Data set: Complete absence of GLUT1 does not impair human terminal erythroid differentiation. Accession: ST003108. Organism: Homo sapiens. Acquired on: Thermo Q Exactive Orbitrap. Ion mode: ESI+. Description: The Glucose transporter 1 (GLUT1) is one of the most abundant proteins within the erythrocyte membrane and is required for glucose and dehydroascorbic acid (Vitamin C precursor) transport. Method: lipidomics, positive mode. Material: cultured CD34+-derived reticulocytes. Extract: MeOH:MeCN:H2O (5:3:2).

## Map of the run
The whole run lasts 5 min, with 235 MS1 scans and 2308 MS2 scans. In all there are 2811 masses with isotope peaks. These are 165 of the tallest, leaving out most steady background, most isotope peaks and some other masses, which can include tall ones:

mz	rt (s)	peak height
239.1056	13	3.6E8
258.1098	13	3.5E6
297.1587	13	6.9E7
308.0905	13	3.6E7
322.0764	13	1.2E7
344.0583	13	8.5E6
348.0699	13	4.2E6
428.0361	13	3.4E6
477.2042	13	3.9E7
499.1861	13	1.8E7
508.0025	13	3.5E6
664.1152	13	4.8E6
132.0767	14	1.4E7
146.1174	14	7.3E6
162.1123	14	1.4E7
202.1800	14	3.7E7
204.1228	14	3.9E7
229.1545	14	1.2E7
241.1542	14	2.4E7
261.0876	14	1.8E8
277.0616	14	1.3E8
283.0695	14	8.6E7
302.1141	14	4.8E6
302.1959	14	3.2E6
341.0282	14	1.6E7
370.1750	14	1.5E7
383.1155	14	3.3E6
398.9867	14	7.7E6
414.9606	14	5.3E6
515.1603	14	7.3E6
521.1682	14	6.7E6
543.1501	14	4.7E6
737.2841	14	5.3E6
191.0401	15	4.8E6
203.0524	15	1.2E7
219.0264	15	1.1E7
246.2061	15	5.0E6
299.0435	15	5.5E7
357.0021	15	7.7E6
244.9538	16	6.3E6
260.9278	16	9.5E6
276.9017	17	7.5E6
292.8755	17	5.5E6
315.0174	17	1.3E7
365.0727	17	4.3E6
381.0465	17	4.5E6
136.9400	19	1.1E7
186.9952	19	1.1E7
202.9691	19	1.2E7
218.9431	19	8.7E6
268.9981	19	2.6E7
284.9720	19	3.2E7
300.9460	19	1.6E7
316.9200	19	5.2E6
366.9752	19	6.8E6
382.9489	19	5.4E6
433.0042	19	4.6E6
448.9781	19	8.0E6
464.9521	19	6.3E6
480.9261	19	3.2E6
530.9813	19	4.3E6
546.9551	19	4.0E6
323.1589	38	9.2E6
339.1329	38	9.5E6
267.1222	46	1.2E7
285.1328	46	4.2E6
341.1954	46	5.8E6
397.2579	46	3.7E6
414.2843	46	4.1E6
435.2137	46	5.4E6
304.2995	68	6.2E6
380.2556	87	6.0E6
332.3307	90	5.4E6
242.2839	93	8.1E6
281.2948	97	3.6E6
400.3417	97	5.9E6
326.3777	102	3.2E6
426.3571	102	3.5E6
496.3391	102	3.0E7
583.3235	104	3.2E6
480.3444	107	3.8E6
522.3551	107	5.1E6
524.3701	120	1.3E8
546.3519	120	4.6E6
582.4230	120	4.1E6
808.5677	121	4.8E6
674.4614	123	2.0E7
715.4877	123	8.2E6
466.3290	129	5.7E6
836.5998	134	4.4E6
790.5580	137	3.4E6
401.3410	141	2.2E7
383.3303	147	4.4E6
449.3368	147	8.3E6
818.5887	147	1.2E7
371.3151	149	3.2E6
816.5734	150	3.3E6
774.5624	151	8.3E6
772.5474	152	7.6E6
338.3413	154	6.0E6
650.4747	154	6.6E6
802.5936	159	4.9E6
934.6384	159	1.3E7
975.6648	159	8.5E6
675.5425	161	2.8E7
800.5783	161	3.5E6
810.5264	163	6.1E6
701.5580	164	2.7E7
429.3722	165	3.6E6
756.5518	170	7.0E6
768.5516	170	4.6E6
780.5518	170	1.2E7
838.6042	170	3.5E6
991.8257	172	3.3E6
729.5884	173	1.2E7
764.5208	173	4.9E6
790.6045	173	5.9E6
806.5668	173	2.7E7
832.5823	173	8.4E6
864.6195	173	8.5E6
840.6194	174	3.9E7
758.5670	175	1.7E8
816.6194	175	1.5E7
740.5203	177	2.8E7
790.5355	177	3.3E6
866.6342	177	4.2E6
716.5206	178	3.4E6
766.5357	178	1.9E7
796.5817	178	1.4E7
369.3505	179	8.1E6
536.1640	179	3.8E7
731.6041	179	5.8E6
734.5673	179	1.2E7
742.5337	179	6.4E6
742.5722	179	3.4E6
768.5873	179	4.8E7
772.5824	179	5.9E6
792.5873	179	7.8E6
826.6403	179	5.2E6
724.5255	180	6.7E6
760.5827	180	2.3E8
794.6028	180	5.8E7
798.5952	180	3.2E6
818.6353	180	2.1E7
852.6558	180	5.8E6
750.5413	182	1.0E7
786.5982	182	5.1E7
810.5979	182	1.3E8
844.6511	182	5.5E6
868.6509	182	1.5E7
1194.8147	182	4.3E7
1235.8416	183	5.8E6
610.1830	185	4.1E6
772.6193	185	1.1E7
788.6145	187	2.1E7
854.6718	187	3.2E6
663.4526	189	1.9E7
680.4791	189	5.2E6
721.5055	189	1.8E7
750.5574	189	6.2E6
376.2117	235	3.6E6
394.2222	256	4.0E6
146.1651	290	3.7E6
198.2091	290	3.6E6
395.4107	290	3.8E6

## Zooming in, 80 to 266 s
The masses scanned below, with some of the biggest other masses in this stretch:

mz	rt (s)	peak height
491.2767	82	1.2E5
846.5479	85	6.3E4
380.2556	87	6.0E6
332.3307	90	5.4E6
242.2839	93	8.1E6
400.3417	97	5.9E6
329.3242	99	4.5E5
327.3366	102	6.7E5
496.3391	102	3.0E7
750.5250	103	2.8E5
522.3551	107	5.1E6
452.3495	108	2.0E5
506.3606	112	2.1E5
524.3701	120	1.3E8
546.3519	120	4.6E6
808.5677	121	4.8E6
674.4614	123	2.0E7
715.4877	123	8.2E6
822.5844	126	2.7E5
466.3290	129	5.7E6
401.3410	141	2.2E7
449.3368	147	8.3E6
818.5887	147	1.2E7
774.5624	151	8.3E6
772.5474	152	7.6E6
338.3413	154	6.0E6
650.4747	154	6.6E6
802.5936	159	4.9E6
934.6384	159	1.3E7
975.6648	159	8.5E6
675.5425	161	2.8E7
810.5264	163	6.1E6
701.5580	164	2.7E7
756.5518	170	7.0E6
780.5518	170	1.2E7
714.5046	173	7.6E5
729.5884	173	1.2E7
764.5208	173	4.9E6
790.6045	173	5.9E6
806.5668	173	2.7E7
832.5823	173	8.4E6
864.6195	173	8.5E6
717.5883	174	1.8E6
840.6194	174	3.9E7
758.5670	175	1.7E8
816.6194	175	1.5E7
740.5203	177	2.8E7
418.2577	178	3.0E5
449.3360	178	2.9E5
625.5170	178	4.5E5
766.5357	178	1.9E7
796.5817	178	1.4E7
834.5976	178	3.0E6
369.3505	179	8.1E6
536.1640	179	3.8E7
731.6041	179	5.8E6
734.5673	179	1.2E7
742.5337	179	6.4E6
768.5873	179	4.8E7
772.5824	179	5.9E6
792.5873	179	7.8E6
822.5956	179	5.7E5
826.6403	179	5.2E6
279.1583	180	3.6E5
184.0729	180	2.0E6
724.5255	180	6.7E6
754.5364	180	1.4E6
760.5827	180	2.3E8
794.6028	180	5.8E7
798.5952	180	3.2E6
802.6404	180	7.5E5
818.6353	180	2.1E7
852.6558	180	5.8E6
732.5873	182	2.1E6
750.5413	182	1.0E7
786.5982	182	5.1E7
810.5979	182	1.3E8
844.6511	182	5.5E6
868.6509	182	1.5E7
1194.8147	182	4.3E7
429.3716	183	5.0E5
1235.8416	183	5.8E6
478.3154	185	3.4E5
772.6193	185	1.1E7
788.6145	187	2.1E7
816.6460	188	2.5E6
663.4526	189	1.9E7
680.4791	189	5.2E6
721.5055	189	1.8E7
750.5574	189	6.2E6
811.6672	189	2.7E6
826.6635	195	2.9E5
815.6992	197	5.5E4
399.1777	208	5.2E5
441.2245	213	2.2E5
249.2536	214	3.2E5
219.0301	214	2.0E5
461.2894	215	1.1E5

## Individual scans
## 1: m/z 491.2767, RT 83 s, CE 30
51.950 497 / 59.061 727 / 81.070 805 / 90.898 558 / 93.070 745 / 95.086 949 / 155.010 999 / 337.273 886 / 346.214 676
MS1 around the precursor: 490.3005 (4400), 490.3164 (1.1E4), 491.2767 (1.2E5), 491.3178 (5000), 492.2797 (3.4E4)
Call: Tentatively the lipid LPG 18:2 (C24H45O9P, [M+H-H2O]+).
Annotated peaks:
  m/z 81.070 C6H9+
  m/z 93.070 C7H9+
  m/z 95.086 C7H11+
  m/z 155.010 C3H8O5P+
  m/z 346.214 C21H30O4+•

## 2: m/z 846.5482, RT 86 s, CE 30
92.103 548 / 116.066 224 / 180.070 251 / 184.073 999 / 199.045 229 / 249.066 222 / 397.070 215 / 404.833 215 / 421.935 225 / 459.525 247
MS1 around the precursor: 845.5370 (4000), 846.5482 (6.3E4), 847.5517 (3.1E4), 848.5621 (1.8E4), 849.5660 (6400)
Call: Ion formula probably C44H81NO12P+.

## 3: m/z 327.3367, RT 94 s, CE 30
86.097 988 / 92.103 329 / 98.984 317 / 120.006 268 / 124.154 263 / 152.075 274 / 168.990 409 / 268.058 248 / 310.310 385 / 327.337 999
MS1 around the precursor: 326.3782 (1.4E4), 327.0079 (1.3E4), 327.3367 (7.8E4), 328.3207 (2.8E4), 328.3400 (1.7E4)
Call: Likely formula C20H42N2O ([M+H]+, ion C20H43N2O+).

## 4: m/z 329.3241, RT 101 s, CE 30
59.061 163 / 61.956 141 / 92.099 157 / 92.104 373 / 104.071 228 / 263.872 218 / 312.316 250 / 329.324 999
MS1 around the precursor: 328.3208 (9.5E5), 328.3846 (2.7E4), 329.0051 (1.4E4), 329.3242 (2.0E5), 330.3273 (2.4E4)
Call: Ion formula C20H42NO2+; adduct and structure open. The selected precursor is its M+1 isotope peak.

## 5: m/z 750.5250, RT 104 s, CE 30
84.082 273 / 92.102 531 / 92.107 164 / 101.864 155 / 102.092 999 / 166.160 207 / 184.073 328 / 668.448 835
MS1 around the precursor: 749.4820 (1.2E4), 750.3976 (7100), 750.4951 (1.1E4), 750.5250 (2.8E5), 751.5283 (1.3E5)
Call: Formula: undetermined. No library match.

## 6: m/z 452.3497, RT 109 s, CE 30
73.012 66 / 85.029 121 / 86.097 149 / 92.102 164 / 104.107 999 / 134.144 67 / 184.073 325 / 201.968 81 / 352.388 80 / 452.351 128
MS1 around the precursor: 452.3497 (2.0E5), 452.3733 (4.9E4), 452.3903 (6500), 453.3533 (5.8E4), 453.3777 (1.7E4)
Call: Likely formula C23H50NO5P ([M+H]+, ion C23H51NO5P+).
Possible structures for C23H51NO5P [M+H]+ (probability):
  CCCCCCCCCCCCCCCCC(O)COP(=O)(O)OCC[N+](C)(C)C (13%)
  something else (87%)
Annotated peaks:
  m/z 85.029 C4H5O2+
  m/z 86.097 C5H12N+
  m/z 104.107 C5H14NO+
  m/z 452.351 C23H51NO5P+ (precursor)

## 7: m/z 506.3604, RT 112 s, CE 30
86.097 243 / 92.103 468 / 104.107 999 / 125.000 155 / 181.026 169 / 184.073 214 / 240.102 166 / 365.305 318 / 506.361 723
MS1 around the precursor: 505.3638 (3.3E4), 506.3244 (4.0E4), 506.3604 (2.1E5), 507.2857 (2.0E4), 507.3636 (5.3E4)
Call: Likely formula C26H52NO6P ([M+H]+, ion C26H53NO6P+).
Annotated peaks:
  m/z 86.097 C5H12N+
  m/z 104.107 C5H14NO+
  m/z 125.000 C2H6O4P+
  m/z 181.026 C5H10O5P+
  m/z 184.073 C5H15NO4P+
  m/z 365.305 C23H41O3+
  m/z 506.361 C26H53NO6P+ (precursor)

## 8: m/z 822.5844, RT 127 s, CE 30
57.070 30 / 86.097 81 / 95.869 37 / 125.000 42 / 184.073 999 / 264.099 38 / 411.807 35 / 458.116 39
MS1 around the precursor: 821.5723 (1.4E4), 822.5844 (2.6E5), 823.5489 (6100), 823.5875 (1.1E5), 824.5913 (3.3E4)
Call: Ion formula probably C43H85NO11P+. Another ion of the same compound would help confirm this.
Annotated peaks:
  m/z 86.097 C5H12N+
  m/z 125.000 C2H6O4P+
  m/z 184.073 C5H15NO4P+

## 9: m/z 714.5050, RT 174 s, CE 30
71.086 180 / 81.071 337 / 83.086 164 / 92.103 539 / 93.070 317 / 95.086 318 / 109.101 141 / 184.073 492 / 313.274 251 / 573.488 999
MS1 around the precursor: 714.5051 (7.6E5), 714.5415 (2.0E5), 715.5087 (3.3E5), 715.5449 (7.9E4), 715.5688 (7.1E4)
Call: Ion formula C39H73NO8P+; adduct and structure open. Class: Glycerophospholipids.
Annotated peaks:
  m/z 71.086 C5H11+
  m/z 81.071 C6H9+
  m/z 83.086 C6H11+
  m/z 93.070 C7H9+
  m/z 95.086 C7H11+
  m/z 109.101 C8H13+
  m/z 184.073 C5H15NO4P+
  m/z 313.274 C19H37O3+
  m/z 573.488 C37H65O4+

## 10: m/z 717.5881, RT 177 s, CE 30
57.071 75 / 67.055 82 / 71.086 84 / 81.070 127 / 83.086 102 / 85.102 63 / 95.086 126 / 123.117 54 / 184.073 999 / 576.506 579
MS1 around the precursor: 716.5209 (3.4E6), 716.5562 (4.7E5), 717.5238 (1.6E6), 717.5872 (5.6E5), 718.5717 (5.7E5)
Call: Likely formula C40H81N2O6P ([M+H]+, ion C40H82N2O6P+). Class: Sphingolipids.
Annotated peaks:
  m/z 57.071 C4H9+
  m/z 67.055 C5H7+
  m/z 71.086 C5H11+
  m/z 81.070 C6H9+
  m/z 83.086 C6H11+
  m/z 85.102 C6H13+
  m/z 95.086 C7H11+
  m/z 123.117 C9H15+
  m/z 184.073 C5H15NO4P+

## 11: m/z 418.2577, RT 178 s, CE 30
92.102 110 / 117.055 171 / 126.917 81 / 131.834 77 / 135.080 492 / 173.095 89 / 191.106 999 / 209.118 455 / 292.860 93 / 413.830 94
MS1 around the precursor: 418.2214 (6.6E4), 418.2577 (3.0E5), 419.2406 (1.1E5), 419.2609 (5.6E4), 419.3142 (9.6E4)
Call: Ion formula probably C24H36NO5+. Another ion of the same compound would help confirm this.
Annotated peaks:
  m/z 117.055 C5H9O3+
  m/z 135.080 C9H11O+
  m/z 191.106 C12H15O2+
  m/z 209.118 C12H17O3+

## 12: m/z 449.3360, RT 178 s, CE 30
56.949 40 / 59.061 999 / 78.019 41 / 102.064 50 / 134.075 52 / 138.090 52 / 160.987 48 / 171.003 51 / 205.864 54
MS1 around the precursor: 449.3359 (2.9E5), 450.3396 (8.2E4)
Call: Ion formula probably C26H45N2O4+. A better scan would help confirm this.
Annotated peaks:
  m/z 59.061 C2H7N2+
  m/z 78.019 CH4NO3+

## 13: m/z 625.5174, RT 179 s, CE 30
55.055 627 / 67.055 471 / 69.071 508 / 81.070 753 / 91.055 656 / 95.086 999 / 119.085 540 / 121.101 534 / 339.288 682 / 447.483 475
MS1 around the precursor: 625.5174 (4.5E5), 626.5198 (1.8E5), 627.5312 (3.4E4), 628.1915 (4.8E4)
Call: Likely formula C41H70O5 ([M+H-H2O]+, ion C41H69O4+). Class: Glycerolipids.
Annotated peaks:
  m/z 55.055 C4H7+
  m/z 67.055 C5H7+
  m/z 69.071 C5H9+
  m/z 81.070 C6H9+
  m/z 91.055 C7H7+
  m/z 95.086 C7H11+
  m/z 119.085 C9H11+
  m/z 121.101 C9H13+

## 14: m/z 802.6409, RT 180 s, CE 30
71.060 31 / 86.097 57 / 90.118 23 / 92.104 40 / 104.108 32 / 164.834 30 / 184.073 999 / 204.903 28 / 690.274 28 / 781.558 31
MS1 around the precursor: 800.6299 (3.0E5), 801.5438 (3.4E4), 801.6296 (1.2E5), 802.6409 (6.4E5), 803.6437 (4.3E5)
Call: Tentatively the lipid SM 39:3;O3 (C44H85N2O7P, [M+NH4]+).
Annotated peaks:
  m/z 86.097 C5H12N+

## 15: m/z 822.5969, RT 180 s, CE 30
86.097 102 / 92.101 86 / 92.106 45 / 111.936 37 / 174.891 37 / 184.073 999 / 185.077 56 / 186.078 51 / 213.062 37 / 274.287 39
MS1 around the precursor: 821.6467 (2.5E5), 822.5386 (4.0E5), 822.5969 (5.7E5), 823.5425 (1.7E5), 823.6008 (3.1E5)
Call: The ion is best explained as C47H85NO8P+.
Annotated peaks:
  m/z 86.097 C5H12N+
  m/z 184.073 C5H15NO4P+

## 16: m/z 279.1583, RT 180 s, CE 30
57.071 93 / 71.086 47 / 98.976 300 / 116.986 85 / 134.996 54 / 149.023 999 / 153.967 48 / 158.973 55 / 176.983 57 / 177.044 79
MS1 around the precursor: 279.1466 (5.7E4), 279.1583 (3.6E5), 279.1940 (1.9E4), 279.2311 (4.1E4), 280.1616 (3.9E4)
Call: Tentatively MEHP, CCCCC(CC)COC(=O)c1ccccc1C(=O)O (C16H22O4, [M+H]+). Class: Benzene and substituted derivatives.
Possible structures for C16H22O4 [M+H]+ (probability):
  MEHP, CCCCC(CC)COC(=O)c1ccccc1C(=O)O (55%)
  Dibutyl phthalate, CCCCOC(=O)c1ccccc1C(=O)OCCCC (8%)
  Octyl hydrogen phthalate, CCCCCCCCOC(=O)c1ccccc1C(=O)O (6%)
  Diisobutyl phthalate, CC(C)COC(=O)c1ccccc1C(=O)OCC(C)C (4%)
  something else (27%)
Annotated peaks:
  m/z 57.071 C4H9+
  m/z 71.086 C5H11+
  m/z 149.023 C8H5O3+

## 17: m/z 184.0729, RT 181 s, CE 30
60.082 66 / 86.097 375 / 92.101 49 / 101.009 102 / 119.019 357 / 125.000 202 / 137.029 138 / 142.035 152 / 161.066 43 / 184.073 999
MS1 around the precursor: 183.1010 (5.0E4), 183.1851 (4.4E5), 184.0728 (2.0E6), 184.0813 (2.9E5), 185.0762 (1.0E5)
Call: Ion formula C5H15NO4P+; adduct and structure open. May be an in-source fragment.

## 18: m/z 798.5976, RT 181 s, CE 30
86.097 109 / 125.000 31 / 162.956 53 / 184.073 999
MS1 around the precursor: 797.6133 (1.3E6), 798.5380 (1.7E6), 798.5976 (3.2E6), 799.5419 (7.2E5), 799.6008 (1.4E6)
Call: Ion formula C45H85NO8P+; adduct and structure open.
Annotated peaks:
  m/z 86.097 C5H12N+
  m/z 184.073 C5H15NO4P+

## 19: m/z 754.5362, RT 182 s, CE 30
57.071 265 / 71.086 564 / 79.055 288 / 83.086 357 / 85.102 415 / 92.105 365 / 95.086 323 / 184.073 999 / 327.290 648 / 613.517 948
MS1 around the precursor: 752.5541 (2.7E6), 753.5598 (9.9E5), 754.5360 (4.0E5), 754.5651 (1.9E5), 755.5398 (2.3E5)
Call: Ion formula probably C42H77NO8P+.
Annotated peaks:
  m/z 57.071 C4H9+
  m/z 71.086 C5H11+
  m/z 79.055 C6H7+
  m/z 83.086 C6H11+
  m/z 85.102 C6H13+
  m/z 95.086 C7H11+
  m/z 184.073 C5H15NO4P+
  m/z 327.290 C20H39O3+

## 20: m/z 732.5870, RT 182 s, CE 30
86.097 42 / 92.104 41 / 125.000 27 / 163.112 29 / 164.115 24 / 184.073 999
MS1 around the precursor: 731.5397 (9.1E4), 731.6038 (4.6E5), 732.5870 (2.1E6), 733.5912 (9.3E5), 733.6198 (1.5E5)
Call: [M+H]+ of PC O-33:1, C41H82NO7P (rule-based lipid annotation).
Annotated peaks:
  m/z 86.097 C5H12N+
  m/z 184.073 C5H15NO4P+

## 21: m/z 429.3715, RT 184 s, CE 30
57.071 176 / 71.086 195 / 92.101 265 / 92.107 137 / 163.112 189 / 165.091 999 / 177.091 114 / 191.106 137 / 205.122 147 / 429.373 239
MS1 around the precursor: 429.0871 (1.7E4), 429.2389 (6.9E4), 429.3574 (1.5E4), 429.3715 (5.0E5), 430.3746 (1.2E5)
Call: Ion formula probably C29H49O2+.
Annotated peaks:
  m/z 57.071 C4H9+
  m/z 71.086 C5H11+
  m/z 163.112 C11H15O+
  m/z 165.091 C10H13O2+
  m/z 177.091 C11H13O2+
  m/z 429.373 C29H49O2+ (precursor)

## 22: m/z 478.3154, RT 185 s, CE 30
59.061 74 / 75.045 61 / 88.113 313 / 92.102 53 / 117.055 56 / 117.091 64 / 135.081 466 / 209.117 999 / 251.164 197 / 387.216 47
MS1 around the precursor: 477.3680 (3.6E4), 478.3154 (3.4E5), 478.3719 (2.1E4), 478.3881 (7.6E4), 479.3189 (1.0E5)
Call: Ion formula probably C27H44NO6+.
Annotated peaks:
  m/z 75.045 C3H7O2+
  m/z 117.055 C5H9O3+
  m/z 117.091 C6H13O2+
  m/z 135.081 C9H11O+
  m/z 209.117 C12H17O3+

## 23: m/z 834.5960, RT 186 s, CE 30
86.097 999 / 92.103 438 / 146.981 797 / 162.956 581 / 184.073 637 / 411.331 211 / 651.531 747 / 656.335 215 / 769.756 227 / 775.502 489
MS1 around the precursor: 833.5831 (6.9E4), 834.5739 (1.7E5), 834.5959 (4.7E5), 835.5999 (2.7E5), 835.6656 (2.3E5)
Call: Likely formula C46H86NO8P ([M+Na]+, ion C46H86NNaO8P+). A better scan would help confirm this.
Annotated peaks:
  m/z 86.097 C5H12N+
  m/z 146.981 C2H5NaO4P+

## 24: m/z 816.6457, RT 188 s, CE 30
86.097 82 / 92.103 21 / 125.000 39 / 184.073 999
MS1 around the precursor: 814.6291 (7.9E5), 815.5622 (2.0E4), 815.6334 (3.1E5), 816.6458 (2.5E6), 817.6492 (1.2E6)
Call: Lipid PC 38:1 (C46H90NO8P, [M+H]+); chains and positions are not fixed.
Annotated peaks:
  m/z 86.097 C5H12N+
  m/z 184.073 C5H15NO4P+

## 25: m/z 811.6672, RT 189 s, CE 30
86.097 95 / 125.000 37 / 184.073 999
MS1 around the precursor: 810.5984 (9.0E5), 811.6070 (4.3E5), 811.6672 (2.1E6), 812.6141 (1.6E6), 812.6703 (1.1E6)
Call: Fragments are those of a sphingomyelin. Mass fits SM 42:3;O2, C47H91N2O6P, as [M+H]+.
Annotated peaks:
  m/z 86.097 C5H12N+
  m/z 184.073 C5H15NO4P+

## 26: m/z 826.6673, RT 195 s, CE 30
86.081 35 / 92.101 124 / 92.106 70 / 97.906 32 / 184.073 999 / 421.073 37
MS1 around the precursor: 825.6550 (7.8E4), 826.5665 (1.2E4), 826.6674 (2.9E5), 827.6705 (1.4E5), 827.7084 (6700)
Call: Lipid: PC O-40:3 (C48H92NO7P, [M+H]+). Sum composition; the individual chains are not resolved.
Annotated peaks:
  m/z 184.073 C5H15NO4P+

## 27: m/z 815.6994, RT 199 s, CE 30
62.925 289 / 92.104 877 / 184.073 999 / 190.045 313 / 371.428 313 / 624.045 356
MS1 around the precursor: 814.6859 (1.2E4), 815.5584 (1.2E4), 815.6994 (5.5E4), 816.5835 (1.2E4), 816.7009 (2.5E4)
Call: Level 3: SM 42:1;O2 | C47H95N2O6P | [M+H]+. Sum composition; the individual chains are not resolved.
Annotated peaks:
  m/z 184.073 C5H15NO4P+

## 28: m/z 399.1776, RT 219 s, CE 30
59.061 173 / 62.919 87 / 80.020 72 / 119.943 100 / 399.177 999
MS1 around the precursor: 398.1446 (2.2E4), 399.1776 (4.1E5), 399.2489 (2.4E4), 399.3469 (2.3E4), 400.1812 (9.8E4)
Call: Ion formula C21H28NaO6+; adduct and structure open. Another ion of the same compound would help confirm this.

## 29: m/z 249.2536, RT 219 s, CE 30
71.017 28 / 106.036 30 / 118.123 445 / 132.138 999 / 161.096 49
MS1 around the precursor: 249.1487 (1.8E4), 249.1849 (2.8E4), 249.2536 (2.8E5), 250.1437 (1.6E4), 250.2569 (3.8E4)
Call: Formula: undetermined. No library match.

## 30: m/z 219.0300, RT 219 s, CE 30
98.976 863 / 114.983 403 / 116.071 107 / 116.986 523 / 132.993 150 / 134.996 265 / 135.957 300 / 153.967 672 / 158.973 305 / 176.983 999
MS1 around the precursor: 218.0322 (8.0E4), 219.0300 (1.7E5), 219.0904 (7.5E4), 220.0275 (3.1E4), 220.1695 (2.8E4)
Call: Likely inorganic or metal-containing ion. The spectrum may be mixed.

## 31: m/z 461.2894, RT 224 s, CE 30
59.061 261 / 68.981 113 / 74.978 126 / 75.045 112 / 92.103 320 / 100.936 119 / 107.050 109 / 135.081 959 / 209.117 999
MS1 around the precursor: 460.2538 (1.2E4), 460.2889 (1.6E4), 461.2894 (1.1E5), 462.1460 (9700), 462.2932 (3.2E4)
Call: Tentatively CC(C)OCC(O)COc1ccc(C(C)(C)c2ccc(OCC(O)COC(C)C)cc2)cc1 (C27H40O6, [M+H]+).
Possible structures for C27H40O6 [M+H]+ (probability):
  CC(C)OCC(O)COc1ccc(C(C)(C)c2ccc(OCC(O)COC(C)C)cc2)cc1 (58%)
  something else (42%)
Annotated peaks:
  m/z 75.045 C3H7O2+
  m/z 107.050 C7H7O+
  m/z 135.081 C9H11O+
  m/z 209.117 C12H17O3+

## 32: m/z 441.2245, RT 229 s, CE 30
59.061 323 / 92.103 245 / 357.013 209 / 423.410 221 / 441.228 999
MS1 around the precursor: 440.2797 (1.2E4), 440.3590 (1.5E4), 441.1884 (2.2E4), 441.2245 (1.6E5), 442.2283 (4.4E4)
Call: Ion formula C24H34NaO6+; adduct and structure open. Another ion of the same compound would help confirm this.

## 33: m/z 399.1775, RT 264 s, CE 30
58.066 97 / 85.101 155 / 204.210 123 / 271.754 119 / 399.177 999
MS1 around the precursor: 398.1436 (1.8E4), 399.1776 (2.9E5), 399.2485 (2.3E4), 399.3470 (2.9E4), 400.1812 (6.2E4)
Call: Ion formula C21H28NaO6+; adduct and structure open. Another ion of the same compound would help confirm this.

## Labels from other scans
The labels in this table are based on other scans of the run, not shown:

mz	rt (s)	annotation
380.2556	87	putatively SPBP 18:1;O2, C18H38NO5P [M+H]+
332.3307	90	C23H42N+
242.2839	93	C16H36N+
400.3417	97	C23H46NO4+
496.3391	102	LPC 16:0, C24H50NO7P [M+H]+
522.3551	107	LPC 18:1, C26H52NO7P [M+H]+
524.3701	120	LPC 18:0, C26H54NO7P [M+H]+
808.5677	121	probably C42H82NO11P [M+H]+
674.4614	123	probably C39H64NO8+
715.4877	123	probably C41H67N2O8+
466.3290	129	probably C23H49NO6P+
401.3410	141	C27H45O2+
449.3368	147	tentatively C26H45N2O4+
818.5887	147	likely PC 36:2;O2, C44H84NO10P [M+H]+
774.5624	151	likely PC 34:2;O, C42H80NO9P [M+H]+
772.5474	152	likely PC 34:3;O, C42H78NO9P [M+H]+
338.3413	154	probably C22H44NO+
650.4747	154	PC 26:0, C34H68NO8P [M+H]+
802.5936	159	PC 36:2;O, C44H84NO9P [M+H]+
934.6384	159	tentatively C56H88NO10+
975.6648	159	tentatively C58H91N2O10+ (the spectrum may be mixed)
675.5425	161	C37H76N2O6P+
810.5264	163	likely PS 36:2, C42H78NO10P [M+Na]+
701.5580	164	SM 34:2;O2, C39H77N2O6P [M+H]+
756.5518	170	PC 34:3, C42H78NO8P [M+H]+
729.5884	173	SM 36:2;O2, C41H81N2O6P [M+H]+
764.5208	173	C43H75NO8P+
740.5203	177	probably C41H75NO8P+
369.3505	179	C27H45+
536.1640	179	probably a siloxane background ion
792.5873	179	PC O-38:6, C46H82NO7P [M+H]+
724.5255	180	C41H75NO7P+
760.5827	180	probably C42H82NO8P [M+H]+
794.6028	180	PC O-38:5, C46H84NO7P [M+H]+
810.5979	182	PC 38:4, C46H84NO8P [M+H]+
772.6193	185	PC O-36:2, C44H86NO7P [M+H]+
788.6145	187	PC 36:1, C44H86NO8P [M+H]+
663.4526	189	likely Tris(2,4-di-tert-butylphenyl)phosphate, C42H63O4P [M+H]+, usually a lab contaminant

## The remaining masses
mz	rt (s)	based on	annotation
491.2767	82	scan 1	tentatively LPG 18:2, C24H45O9P [M+H-H2O]+
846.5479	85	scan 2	tentatively C44H81NO12P+
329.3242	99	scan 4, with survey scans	probably an isotope peak of 328.3207
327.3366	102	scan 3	probably C20H42N2O [M+H]+
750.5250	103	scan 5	unknown
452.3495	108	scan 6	probably C23H50NO5P [M+H]+
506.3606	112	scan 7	probably C26H52NO6P [M+H]+
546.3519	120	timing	probably [M+Na]+ of the molecule that gives 524.3701 (LPC 18:0)
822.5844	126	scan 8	tentatively C43H85NO11P+
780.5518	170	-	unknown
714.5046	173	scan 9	C39H73NO8P+
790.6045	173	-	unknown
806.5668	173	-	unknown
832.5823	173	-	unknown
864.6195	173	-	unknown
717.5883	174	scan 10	probably C40H81N2O6P [M+H]+
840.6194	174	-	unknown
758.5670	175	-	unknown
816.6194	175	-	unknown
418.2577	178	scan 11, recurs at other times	tentatively C24H36NO5+ (perhaps background, or a peak's tail)
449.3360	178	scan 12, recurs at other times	tentatively C26H45N2O4+ (perhaps background, or a peak's tail)
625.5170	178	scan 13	probably C41H70O5 [M+H-H2O]+
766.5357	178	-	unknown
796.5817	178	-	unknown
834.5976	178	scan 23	probably C46H86NO8P [M+Na]+
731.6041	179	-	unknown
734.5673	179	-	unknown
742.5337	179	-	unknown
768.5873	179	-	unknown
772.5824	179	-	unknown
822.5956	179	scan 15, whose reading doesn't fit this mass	unknown
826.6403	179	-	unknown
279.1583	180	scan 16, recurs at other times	tentatively MEHP, C16H22O4 [M+H]+, usually a lab contaminant (perhaps background, or a peak's tail)
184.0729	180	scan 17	probably C5H15NO4P+
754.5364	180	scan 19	tentatively C42H77NO8P+
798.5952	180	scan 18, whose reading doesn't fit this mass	unknown
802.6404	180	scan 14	tentatively SM 39:3;O3, C44H85N2O7P [M+NH4]+
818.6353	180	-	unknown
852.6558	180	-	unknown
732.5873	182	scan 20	PC O-33:1, C41H82NO7P [M+H]+
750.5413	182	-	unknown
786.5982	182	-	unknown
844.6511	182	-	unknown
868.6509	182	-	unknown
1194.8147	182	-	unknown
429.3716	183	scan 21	tentatively C29H49O2+
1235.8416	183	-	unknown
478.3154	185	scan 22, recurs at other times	tentatively C27H44NO6+ (perhaps background, or a peak's tail)
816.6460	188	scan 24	PC 38:1, C46H90NO8P [M+H]+
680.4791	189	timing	probably [M+NH4]+ of the molecule that gives 663.4526 (likely Tris(2,4-di-tert-butylphenyl)phosphate), usually a lab contaminant
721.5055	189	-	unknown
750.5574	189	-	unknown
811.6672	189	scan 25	SM 42:3;O2, C47H91N2O6P [M+H]+
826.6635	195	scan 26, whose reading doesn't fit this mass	unknown
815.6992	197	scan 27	SM 42:1;O2, C47H95N2O6P [M+H]+
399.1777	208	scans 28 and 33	probably C21H28NaO6+
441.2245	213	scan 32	probably C24H34NaO6+
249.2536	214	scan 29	unknown
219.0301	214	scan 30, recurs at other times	probably an inorganic or metal-containing ion (perhaps background, or a peak's tail)
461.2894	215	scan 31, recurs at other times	tentatively CC(C)OCC(O)COc1ccc(C(C)(C)c2ccc(OCC(O)COC(C)C)cc2)cc1, C27H40O6 [M+H]+, usually a lab contaminant (perhaps background, or a peak's tail)

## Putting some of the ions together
- At 120 s, 2 masses probably come from one molecule, LPC 18:0 (C26H54NO7P): 524.3701 [M+H]+ and 546.3519 [M+Na]+.
- At 189 s, 2 masses probably come from one molecule, likely Tris(2,4-di-tert-butylphenyl)phosphate (C42H63O4P), usually a lab contaminant: 663.4526 [M+H]+ and 680.4791 [M+NH4]+.